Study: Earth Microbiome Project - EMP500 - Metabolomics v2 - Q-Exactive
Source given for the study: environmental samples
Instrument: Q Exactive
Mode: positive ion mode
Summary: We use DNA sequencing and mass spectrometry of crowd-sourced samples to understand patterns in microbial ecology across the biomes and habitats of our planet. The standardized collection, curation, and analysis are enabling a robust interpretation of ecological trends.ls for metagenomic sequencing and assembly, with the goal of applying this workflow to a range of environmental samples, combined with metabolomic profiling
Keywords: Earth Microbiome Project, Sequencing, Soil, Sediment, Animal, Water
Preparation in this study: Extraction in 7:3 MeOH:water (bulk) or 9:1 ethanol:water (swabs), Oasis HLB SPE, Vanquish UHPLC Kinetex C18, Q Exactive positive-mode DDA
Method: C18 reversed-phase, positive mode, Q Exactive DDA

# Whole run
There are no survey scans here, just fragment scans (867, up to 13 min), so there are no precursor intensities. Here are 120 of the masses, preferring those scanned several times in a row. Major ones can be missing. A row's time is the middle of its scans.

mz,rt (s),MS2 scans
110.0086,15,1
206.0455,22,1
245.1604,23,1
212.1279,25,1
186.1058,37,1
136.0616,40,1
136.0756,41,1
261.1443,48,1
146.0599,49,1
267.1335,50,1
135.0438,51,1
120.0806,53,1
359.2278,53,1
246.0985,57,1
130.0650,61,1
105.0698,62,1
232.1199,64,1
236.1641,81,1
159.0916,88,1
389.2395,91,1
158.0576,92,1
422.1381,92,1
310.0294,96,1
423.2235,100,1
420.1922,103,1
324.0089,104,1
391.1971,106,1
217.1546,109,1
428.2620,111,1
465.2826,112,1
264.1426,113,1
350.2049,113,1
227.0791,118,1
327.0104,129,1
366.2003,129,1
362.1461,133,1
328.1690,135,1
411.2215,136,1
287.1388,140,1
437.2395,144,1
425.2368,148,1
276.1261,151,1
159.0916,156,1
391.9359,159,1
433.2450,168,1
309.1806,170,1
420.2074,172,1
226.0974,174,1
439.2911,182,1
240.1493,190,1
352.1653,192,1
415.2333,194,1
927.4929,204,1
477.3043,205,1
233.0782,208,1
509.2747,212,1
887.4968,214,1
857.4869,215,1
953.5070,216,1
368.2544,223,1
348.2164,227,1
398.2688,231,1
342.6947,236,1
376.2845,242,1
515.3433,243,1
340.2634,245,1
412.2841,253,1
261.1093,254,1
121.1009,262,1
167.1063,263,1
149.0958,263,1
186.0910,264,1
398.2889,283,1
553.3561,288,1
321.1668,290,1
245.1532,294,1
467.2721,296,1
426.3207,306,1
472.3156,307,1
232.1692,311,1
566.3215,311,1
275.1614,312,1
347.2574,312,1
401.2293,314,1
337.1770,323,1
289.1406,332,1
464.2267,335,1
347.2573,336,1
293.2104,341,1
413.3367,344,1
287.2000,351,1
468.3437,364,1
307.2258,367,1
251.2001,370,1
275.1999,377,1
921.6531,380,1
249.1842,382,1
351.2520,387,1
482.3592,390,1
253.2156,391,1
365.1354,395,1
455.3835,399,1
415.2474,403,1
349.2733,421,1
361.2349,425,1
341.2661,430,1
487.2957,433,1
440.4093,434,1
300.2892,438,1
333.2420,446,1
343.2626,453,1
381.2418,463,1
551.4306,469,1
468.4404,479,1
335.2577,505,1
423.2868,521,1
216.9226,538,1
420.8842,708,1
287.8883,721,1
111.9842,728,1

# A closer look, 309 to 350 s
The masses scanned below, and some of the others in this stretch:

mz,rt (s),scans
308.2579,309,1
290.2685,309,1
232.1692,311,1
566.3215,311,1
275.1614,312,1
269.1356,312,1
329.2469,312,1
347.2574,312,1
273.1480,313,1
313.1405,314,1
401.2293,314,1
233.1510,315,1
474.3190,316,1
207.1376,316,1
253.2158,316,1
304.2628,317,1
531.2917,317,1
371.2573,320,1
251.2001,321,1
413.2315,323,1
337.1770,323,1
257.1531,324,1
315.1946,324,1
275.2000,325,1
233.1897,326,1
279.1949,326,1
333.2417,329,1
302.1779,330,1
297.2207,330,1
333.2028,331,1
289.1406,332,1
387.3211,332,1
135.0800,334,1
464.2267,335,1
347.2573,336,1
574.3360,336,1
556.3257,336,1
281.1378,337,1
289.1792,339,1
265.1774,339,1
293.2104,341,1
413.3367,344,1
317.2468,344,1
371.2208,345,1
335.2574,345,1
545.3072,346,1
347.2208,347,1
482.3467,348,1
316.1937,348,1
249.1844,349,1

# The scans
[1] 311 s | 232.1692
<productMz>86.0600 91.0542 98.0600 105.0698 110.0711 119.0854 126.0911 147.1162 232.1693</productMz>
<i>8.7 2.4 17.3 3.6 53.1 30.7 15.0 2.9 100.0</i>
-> Ion formula C15H22NO+; adduct and structure open.
Peak assignments:
- m/z 232.1693 C15H22NO+ precursor
- m/z 147.1162 C11H15+
- m/z 126.0911 C7H12NO+
- m/z 119.0854 C9H11+
- m/z 105.0698 C8H9+
- m/z 98.0600 C5H8NO+
- m/z 91.0542 C7H7+
- m/z 86.0600 C4H8NO+

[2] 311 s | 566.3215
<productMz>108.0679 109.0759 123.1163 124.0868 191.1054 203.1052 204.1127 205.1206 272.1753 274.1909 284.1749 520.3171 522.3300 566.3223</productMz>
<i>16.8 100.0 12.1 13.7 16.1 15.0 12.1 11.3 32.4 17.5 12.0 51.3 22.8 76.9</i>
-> Best ion formula, uncertain: C32H44N3O6+.
Peak assignments:
- m/z 566.3223 C32H44N3O6+ precursor
- m/z 522.3300 C31H44N3O4+
- m/z 520.3171 C31H42N3O4+
- m/z 284.1749 C17H22N3O+
- m/z 274.1909 C16H24N3O+
- m/z 272.1753 C16H22N3O+
- m/z 205.1206 C11H15N3O+•
- m/z 204.1127 C11H14N3O+
- m/z 203.1052 C11H13N3O+•
- m/z 124.0868 C6H10N3+
- m/z 123.1163 C9H15+
- m/z 109.0759 C6H9N2+
- m/z 108.0679 C6H8N2+•

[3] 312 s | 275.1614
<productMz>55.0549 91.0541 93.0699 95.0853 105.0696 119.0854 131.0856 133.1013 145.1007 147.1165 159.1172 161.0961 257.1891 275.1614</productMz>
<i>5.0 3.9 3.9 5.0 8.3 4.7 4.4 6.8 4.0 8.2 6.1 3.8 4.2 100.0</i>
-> Ion formula C15H24NaO3+; adduct and structure open. Another ion of the same compound would help confirm this.
Peak assignments:
- m/z 275.1614 C15H24NaO3+ precursor
- m/z 161.0961 C11H13O+
- m/z 159.1172 C12H15+
- m/z 147.1165 C11H15+
- m/z 145.1007 C11H13+
- m/z 133.1013 C10H13+
- m/z 131.0856 C10H11+
- m/z 119.0854 C9H11+
- m/z 105.0696 C8H9+
- m/z 95.0853 C7H11+
- m/z 93.0699 C7H9+
- m/z 91.0541 C7H7+
- m/z 55.0549 C4H7+

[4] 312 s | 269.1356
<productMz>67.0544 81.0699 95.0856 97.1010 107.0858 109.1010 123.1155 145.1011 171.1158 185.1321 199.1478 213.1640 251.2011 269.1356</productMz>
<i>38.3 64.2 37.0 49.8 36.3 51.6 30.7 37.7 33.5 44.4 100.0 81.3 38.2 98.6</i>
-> Best ion formula, uncertain: C12H22NaO5+. This spectrum alone may not be enough to confirm it.
Peak assignments:
- m/z 269.1356 C12H22NaO5+ precursor
- m/z 145.1011 C11H13+
- m/z 109.1010 C8H13+
- m/z 107.0858 C8H11+
- m/z 97.1010 C7H13+
- m/z 95.0856 C7H11+
- m/z 81.0699 C6H9+
- m/z 67.0544 C5H7+

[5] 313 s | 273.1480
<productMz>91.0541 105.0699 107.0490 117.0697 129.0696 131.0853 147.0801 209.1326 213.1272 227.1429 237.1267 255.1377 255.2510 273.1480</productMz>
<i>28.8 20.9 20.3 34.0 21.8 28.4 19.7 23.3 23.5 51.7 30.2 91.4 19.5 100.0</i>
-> Ion formula C17H21O3+; adduct and structure open.
Peak assignments:
- m/z 273.1480 C17H21O3+ precursor
- m/z 255.1377 C17H19O2+
- m/z 237.1267 C17H17O+
- m/z 227.1429 C16H19O+
- m/z 213.1272 C15H17O+
- m/z 209.1326 C16H17+
- m/z 147.0801 C10H11O+
- m/z 131.0853 C10H11+
- m/z 129.0696 C10H9+
- m/z 117.0697 C9H9+
- m/z 107.0490 C7H7O+
- m/z 105.0699 C8H9+
- m/z 91.0541 C7H7+

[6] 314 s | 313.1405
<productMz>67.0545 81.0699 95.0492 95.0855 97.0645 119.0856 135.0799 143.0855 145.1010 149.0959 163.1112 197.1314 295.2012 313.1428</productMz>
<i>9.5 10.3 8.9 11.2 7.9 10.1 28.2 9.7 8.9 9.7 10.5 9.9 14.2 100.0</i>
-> Small ions: 163.1112 C11H15O+, 149.0959 C10H13O+, 145.1010 C11H13+, 143.0855 C11H11+, 135.0799 C9H11O+, 119.0856 C9H11+, 97.0645 C6H9O+, 95.0855 C7H11+, 95.0492 C6H7O+, 81.0699 C6H9+, 67.0545 C5H7+.

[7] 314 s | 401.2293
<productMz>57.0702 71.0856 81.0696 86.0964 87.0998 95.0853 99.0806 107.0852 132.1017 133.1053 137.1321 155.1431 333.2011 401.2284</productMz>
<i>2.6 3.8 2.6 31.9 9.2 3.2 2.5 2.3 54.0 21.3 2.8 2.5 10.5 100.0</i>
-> Small ions: 137.1321 C10H17+, 132.1017 C6H14NO2+, 95.0853 C7H11+, 86.0964 C5H12N+, 71.0856 C5H11+. Commonly read as 86.0964 (leucine or isoleucine immonium), though other structures fit.

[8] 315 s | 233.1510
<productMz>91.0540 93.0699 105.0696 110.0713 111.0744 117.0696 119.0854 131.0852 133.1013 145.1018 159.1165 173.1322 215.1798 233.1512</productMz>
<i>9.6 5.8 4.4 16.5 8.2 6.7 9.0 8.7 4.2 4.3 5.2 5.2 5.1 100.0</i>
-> Best ion formula, uncertain: C13H22NaO2+. Possibly formed in the source.
Peak assignments:
- m/z 233.1512 C13H22NaO2+ precursor
- m/z 173.1322 C13H17+
- m/z 159.1165 C12H15+
- m/z 145.1018 C11H13+
- m/z 133.1013 C10H13+
- m/z 131.0852 C10H11+
- m/z 119.0854 C9H11+
- m/z 117.0696 C9H9+
- m/z 105.0696 C8H9+
- m/z 93.0699 C7H9+
- m/z 91.0540 C7H7+

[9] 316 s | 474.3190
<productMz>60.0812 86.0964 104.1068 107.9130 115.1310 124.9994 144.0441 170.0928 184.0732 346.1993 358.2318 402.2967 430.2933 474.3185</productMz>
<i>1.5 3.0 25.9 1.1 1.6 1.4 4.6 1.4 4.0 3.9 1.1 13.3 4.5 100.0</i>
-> Small ions: 104.1068 C5H14NO+, 86.0964 C5H12N+, 60.0812 C3H10N+. Commonly read as 104.1068 (choline), though other structures fit.

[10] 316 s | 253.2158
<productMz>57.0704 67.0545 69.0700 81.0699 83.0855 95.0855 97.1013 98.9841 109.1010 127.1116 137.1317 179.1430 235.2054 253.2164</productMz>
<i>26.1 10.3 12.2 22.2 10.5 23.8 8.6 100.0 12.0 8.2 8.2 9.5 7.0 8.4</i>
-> Ion formula C16H29O2+; adduct and structure open.
Peak assignments:
- m/z 253.2164 C16H29O2+ precursor
- m/z 235.2054 C16H27O+
- m/z 179.1430 C12H19O+
- m/z 137.1317 C10H17+
- m/z 127.1116 C8H15O+
- m/z 109.1010 C8H13+
- m/z 97.1013 C7H13+
- m/z 95.0855 C7H11+
- m/z 83.0855 C6H11+
- m/z 81.0699 C6H9+
- m/z 69.0700 C5H9+
- m/z 67.0545 C5H7+
- m/z 57.0704 C4H9+

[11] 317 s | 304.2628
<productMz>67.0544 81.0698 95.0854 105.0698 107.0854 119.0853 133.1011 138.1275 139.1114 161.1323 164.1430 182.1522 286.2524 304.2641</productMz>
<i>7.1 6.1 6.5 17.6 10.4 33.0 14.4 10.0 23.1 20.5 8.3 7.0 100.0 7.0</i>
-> C20H34NO+; most likely C20H33NO as [M+H]+. No structure assigned.
Peak assignments:
- m/z 304.2641 C20H34NO+ precursor
- m/z 286.2524 C20H32N+
- m/z 164.1430 C11H18N+
- m/z 161.1323 C12H17+
- m/z 139.1114 C9H15O+
- m/z 138.1275 C9H16N+
- m/z 133.1011 C10H13+
- m/z 119.0853 C9H11+
- m/z 107.0854 C8H11+
- m/z 105.0698 C8H9+
- m/z 95.0854 C7H11+
- m/z 81.0698 C6H9+
- m/z 67.0544 C5H7+

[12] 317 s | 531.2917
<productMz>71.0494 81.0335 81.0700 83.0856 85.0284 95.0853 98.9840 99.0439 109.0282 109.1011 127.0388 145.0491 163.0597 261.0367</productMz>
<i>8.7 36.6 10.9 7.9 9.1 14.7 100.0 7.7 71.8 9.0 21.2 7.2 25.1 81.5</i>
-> Small ions: 163.0597 C6H11O5+, 127.0388 C6H7O3+, 109.1011 C8H13+, 109.0282 C6H5O2+, 99.0439 C5H7O2+, 95.0853 C7H11+, 85.0284 C4H5O2+, 83.0856 C6H11+, 81.0700 C6H9+, 81.0335 C5H5O+, 71.0494 C4H7O+. Commonly read as 163.0597 (hexose oxonium), though other structures fit. Ranked ion formulas (unconfirmed): C28H44NaO8+, score 0.25.

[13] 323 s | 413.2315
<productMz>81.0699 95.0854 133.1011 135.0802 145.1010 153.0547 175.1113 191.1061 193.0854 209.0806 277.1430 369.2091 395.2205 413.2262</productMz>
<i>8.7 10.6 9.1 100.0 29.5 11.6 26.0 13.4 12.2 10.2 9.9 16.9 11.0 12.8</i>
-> Ion formula C25H33O5+; adduct and structure open.
Peak assignments:
- m/z 395.2205 C25H31O4+
- m/z 277.1430 C16H21O4+
- m/z 209.0806 C11H13O4+
- m/z 193.0854 C11H13O3+
- m/z 191.1061 C12H15O2+
- m/z 175.1113 C12H15O+
- m/z 153.0547 C8H9O3+
- m/z 145.1010 C11H13+
- m/z 135.0802 C9H11O+
- m/z 133.1011 C10H13+
- m/z 95.0854 C7H11+
- m/z 81.0699 C6H9+

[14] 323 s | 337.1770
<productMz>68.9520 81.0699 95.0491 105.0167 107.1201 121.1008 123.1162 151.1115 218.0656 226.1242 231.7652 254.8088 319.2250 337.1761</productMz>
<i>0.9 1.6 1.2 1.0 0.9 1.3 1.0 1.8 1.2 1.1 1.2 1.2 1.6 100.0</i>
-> Best ion formula, uncertain: C20H26NaO3+.

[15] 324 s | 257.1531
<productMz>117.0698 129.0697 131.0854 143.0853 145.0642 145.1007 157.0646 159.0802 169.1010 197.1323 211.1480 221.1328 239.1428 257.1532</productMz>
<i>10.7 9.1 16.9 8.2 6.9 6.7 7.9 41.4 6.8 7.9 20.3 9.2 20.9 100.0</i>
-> Ion formula C17H21O2+; adduct and structure open.
Peak assignments:
- m/z 257.1532 C17H21O2+ precursor
- m/z 239.1428 C17H19O+
- m/z 221.1328 C17H17+
- m/z 211.1480 C16H19+
- m/z 197.1323 C15H17+
- m/z 169.1010 C13H13+
- m/z 159.0802 C11H11O+
- m/z 157.0646 C11H9O+
- m/z 145.1007 C11H13+
- m/z 145.0642 C10H9O+
- m/z 143.0853 C11H11+
- m/z 131.0854 C10H11+
- m/z 129.0697 C10H9+
- m/z 117.0698 C9H9+

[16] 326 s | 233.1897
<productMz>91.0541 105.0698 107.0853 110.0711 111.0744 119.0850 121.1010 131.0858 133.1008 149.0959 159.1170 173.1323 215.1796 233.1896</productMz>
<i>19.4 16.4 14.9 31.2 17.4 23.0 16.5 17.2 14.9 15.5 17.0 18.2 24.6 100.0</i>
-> Ion formula C16H25O+; adduct and structure open.
Peak assignments:
- m/z 233.1896 C16H25O+ precursor
- m/z 215.1796 C16H23+
- m/z 173.1323 C13H17+
- m/z 159.1170 C12H15+
- m/z 149.0959 C10H13O+
- m/z 133.1008 C10H13+
- m/z 131.0858 C10H11+
- m/z 121.1010 C9H13+
- m/z 119.0850 C9H11+
- m/z 107.0853 C8H11+
- m/z 105.0698 C8H9+
- m/z 91.0541 C7H7+

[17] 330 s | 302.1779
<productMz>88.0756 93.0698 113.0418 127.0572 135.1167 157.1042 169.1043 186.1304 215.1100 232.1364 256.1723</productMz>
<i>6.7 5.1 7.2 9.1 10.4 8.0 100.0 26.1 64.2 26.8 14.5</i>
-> C15H28NO3S+; most likely C15H27NO3S as [M+H]+. No structure assigned. Likely class: Carboxylic acids and derivatives.
Peak assignments:
- m/z 256.1723 C14H26NOS+
- m/z 232.1364 C11H22NO2S+
- m/z 215.1100 C11H19O2S+
- m/z 186.1304 C10H20NS+
- m/z 169.1043 C10H17S+
- m/z 157.1042 C9H17S+
- m/z 135.1167 C10H15+
- m/z 127.0572 C7H11S+
- m/z 113.0418 C6H9S+
- m/z 93.0698 C7H9+
- m/z 88.0756 C4H10NO+

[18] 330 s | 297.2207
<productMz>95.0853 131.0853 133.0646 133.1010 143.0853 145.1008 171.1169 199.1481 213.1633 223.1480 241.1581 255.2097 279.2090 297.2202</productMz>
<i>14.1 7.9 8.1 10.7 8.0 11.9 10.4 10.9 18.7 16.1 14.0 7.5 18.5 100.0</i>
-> Ion formula C21H29O+; adduct and structure open.
Peak assignments:
- m/z 297.2202 C21H29O+ precursor
- m/z 255.2097 C19H27+
- m/z 241.1581 C17H21O+
- m/z 223.1480 C17H19+
- m/z 213.1633 C16H21+
- m/z 199.1481 C15H19+
- m/z 171.1169 C13H15+
- m/z 145.1008 C11H13+
- m/z 143.0853 C11H11+
- m/z 133.1010 C10H13+
- m/z 133.0646 C9H9O+
- m/z 131.0853 C10H11+
- m/z 95.0853 C7H11+

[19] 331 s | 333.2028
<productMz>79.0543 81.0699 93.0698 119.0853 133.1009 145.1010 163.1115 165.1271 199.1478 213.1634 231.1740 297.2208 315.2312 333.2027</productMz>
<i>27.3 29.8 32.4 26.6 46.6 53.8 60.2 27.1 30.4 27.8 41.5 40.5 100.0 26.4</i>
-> Best ion formula, uncertain: C18H30NaO4+. Another ion of the same compound would help confirm this.
Peak assignments:
- m/z 333.2027 C18H30NaO4+ precursor
- m/z 231.1740 C16H23O+
- m/z 213.1634 C16H21+
- m/z 199.1478 C15H19+
- m/z 165.1271 C11H17O+
- m/z 163.1115 C11H15O+
- m/z 145.1010 C11H13+
- m/z 133.1009 C10H13+
- m/z 119.0853 C9H11+
- m/z 93.0698 C7H9+
- m/z 81.0699 C6H9+
- m/z 79.0543 C6H7+

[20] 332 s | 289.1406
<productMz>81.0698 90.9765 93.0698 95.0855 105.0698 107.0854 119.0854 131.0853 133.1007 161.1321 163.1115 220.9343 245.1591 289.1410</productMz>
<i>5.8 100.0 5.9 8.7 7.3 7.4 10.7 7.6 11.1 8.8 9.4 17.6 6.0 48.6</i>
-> Ion formula C15H22NaO4+; adduct and structure open. Another ion of the same compound would help confirm this.

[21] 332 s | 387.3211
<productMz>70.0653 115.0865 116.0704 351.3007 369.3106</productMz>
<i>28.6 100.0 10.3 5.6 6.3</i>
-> Tentative: 3-hydroxyhexadecanoyl ornithine (C21H42N2O4, [M+H]+), CCCCCCCCCCCCCC(O)CC(=O)NC(CCCN)C(=O)O, or a close isomer. Ambiguous: (3-hydroxypentadecanoyl)lysine fits too.
Peak assignments:
- m/z 369.3106 C21H41N2O3+
- m/z 351.3007 C21H39N2O2+
- m/z 116.0704 C5H10NO2+
- m/z 115.0865 C5H11N2O+
- m/z 70.0653 C4H8N+

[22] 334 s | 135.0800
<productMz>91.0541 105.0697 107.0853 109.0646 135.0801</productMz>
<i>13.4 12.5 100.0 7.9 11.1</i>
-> C9H11O+; most likely C9H10O as [M+H]+. No structure assigned. Likely class: Benzene and substituted derivatives.
Peak assignments:
- m/z 135.0801 C9H11O+ precursor
- m/z 109.0646 C7H9O+
- m/z 107.0853 C8H11+
- m/z 105.0697 C8H9+
- m/z 91.0541 C7H7+
Candidates for C9H10O [M+H]+, with the chance of each:
- 3,4-Dimethylbenzaldehyde, Cc1ccc(C=O)cc1C (15%)
- 2,4-Dimethylbenzaldehyde, Cc1ccc(C=O)c(C)c1 (7%)
- 3,5-Dimethylbenzaldehyde, Cc1cc(C)cc(C=O)c1 (4%)
- none of these (74%)

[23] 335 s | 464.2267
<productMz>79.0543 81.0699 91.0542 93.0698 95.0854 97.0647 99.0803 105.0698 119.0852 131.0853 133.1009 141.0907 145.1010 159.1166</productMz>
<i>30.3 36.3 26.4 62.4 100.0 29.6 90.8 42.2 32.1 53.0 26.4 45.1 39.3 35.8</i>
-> Small ions: 159.1166 C12H15+, 145.1010 C11H13+, 141.0907 C8H13O2+, 133.1009 C10H13+, 131.0853 C10H11+, 119.0852 C9H11+, 105.0698 C8H9+, 99.0803 C6H11O+, 97.0647 C6H9O+, 95.0854 C7H11+, 93.0698 C7H9+, 91.0542 C7H7+, 81.0699 C6H9+, 79.0543 C6H7+. Commonly read as 91.0542 (benzyl or tropylium), though other structures fit. Ranked ion formulas (unconfirmed): C24H34NO8+, score 0.49.

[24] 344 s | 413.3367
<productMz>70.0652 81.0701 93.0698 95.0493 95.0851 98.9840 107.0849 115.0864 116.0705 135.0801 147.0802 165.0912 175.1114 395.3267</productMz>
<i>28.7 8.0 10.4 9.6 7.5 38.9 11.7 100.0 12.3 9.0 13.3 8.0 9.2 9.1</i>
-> C23H45N2O4+; most likely C23H44N2O4 as [M+H]+. No structure assigned. Likely class: Carboxylic acids and derivatives.
Peak assignments:
- m/z 395.3267 C23H43N2O3+
- m/z 175.1114 C12H15O+
- m/z 165.0912 C10H13O2+
- m/z 147.0802 C10H11O+
- m/z 135.0801 C9H11O+
- m/z 116.0705 C5H10NO2+
- m/z 115.0864 C5H11N2O+
- m/z 107.0849 C8H11+
- m/z 95.0851 C7H11+
- m/z 95.0493 C6H7O+
- m/z 93.0698 C7H9+
- m/z 81.0701 C6H9+
- m/z 70.0652 C4H8N+

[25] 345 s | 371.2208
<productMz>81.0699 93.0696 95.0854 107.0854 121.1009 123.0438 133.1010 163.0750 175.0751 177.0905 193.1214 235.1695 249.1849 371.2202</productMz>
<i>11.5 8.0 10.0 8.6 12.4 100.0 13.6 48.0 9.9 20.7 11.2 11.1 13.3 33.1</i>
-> Best ion formula, uncertain: C23H31O4+.
Peak assignments:
- m/z 371.2202 C23H31O4+ precursor
- m/z 249.1849 C16H25O2+
- m/z 235.1695 C15H23O2+
- m/z 193.1214 C12H17O2+
- m/z 177.0905 C11H13O2+
- m/z 175.0751 C11H11O2+
- m/z 163.0750 C10H11O2+
- m/z 133.1010 C10H13+
- m/z 123.0438 C7H7O2+
- m/z 121.1009 C9H13+
- m/z 107.0854 C8H11+
- m/z 95.0854 C7H11+
- m/z 93.0696 C7H9+
- m/z 81.0699 C6H9+

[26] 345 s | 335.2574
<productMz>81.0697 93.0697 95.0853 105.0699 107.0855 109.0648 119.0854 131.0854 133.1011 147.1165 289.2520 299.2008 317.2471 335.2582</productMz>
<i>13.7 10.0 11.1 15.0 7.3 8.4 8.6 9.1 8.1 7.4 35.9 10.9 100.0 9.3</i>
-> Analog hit: FA 18:2;O3 | [M+H-2H2O]+ | delta +42.0470 | +C3H6. Ion formula C21H35O3+. The formula is firmer than the structure.
Peak assignments:
- m/z 335.2582 C21H35O3+ precursor
- m/z 317.2471 C21H33O2+
- m/z 289.2520 C20H33O+
- m/z 147.1165 C11H15+
- m/z 133.1011 C10H13+
- m/z 131.0854 C10H11+
- m/z 119.0854 C9H11+
- m/z 109.0648 C7H9O+
- m/z 107.0855 C8H11+
- m/z 105.0699 C8H9+
- m/z 95.0853 C7H11+
- m/z 93.0697 C7H9+
- m/z 81.0697 C6H9+

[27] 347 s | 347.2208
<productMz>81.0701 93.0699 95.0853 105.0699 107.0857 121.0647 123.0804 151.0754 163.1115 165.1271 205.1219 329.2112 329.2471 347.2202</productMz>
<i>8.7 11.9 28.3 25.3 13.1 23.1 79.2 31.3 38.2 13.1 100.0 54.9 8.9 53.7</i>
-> Ion formula C21H31O4+; adduct and structure open.
Peak assignments:
- m/z 347.2202 C21H31O4+ precursor
- m/z 329.2112 C21H29O3+
- m/z 205.1219 C13H17O2+
- m/z 165.1271 C11H17O+
- m/z 163.1115 C11H15O+
- m/z 151.0754 C9H11O2+
- m/z 123.0804 C8H11O+
- m/z 121.0647 C8H9O+
- m/z 107.0857 C8H11+
- m/z 105.0699 C8H9+
- m/z 95.0853 C7H11+
- m/z 93.0699 C7H9+
- m/z 81.0701 C6H9+

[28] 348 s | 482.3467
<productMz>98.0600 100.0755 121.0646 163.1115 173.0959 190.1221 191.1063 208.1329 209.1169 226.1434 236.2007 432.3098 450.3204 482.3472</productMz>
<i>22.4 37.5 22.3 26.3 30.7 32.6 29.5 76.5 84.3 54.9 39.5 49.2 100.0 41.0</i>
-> Best ion formula, uncertain: C27H48NO6+.
Peak assignments:
- m/z 482.3472 C27H48NO6+ precursor
- m/z 450.3204 C26H44NO5+
- m/z 432.3098 C26H42NO4+
- m/z 236.2007 C15H26NO+
- m/z 226.1434 C12H20NO3+
- m/z 209.1169 C12H17O3+
- m/z 208.1329 C12H18NO2+
- m/z 191.1063 C12H15O2+
- m/z 190.1221 C12H16NO+
- m/z 173.0959 C12H13O+
- m/z 163.1115 C11H15O+
- m/z 121.0646 C8H9O+
- m/z 100.0755 C5H10NO+
- m/z 98.0600 C5H8NO+

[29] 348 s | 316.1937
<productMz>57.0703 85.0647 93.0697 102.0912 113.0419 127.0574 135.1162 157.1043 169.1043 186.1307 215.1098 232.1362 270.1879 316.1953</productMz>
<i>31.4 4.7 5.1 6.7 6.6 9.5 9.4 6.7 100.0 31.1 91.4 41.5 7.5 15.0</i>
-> C16H30NO3S+; most likely C16H29NO3S as [M+H]+. No structure assigned.
Peak assignments:
- m/z 316.1953 C16H30NO3S+ precursor
- m/z 270.1879 C15H28NOS+
- m/z 232.1362 C11H22NO2S+
- m/z 215.1098 C11H19O2S+
- m/z 186.1307 C10H20NS+
- m/z 169.1043 C10H17S+
- m/z 157.1043 C9H17S+
- m/z 135.1162 C10H15+
- m/z 127.0574 C7H11S+
- m/z 113.0419 C6H9S+
- m/z 102.0912 C5H12NO+
- m/z 93.0697 C7H9+
- m/z 85.0647 C5H9O+
- m/z 57.0703 C4H9+

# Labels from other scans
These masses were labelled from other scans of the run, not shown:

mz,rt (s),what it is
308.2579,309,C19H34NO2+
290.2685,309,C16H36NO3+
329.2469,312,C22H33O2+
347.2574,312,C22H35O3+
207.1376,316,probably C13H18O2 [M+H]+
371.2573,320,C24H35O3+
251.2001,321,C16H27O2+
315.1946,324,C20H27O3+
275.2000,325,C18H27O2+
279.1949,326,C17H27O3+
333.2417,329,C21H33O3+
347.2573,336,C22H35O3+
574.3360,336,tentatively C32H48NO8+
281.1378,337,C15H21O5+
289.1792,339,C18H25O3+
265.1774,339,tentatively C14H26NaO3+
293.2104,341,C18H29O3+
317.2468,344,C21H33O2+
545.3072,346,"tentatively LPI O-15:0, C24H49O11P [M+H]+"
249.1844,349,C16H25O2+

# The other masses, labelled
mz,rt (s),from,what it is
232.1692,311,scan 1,C15H22NO+
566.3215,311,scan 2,tentatively C32H44N3O6+
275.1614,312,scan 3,probably C15H24NaO3+
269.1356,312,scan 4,tentatively C12H22NaO5+
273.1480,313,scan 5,C17H21O3+
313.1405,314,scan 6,unknown
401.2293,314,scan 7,unknown
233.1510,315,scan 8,tentatively C13H22NaO2+
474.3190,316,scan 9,unknown
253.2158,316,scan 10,C16H29O2+
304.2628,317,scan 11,probably C20H33NO [M+H]+
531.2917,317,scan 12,unknown
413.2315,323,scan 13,C25H33O5+
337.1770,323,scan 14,tentatively C20H26NaO3+
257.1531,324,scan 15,C17H21O2+
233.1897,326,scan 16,C16H25O+
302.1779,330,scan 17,probably C15H27NO3S [M+H]+
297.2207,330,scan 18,C21H29O+
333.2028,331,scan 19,tentatively C18H30NaO4+
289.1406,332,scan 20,probably C15H22NaO4+
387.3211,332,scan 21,"tentatively 3-hydroxyhexadecanoyl ornithine or an isomer, C21H42N2O4 [M+H]+"
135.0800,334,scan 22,probably C9H10O [M+H]+
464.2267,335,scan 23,unknown
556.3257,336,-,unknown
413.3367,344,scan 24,probably C23H44N2O4 [M+H]+
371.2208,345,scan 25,tentatively C23H31O4+
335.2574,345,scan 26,C21H35O3+
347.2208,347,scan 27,C21H31O4+
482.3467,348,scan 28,tentatively C27H48NO6+
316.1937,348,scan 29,probably C16H29NO3S [M+H]+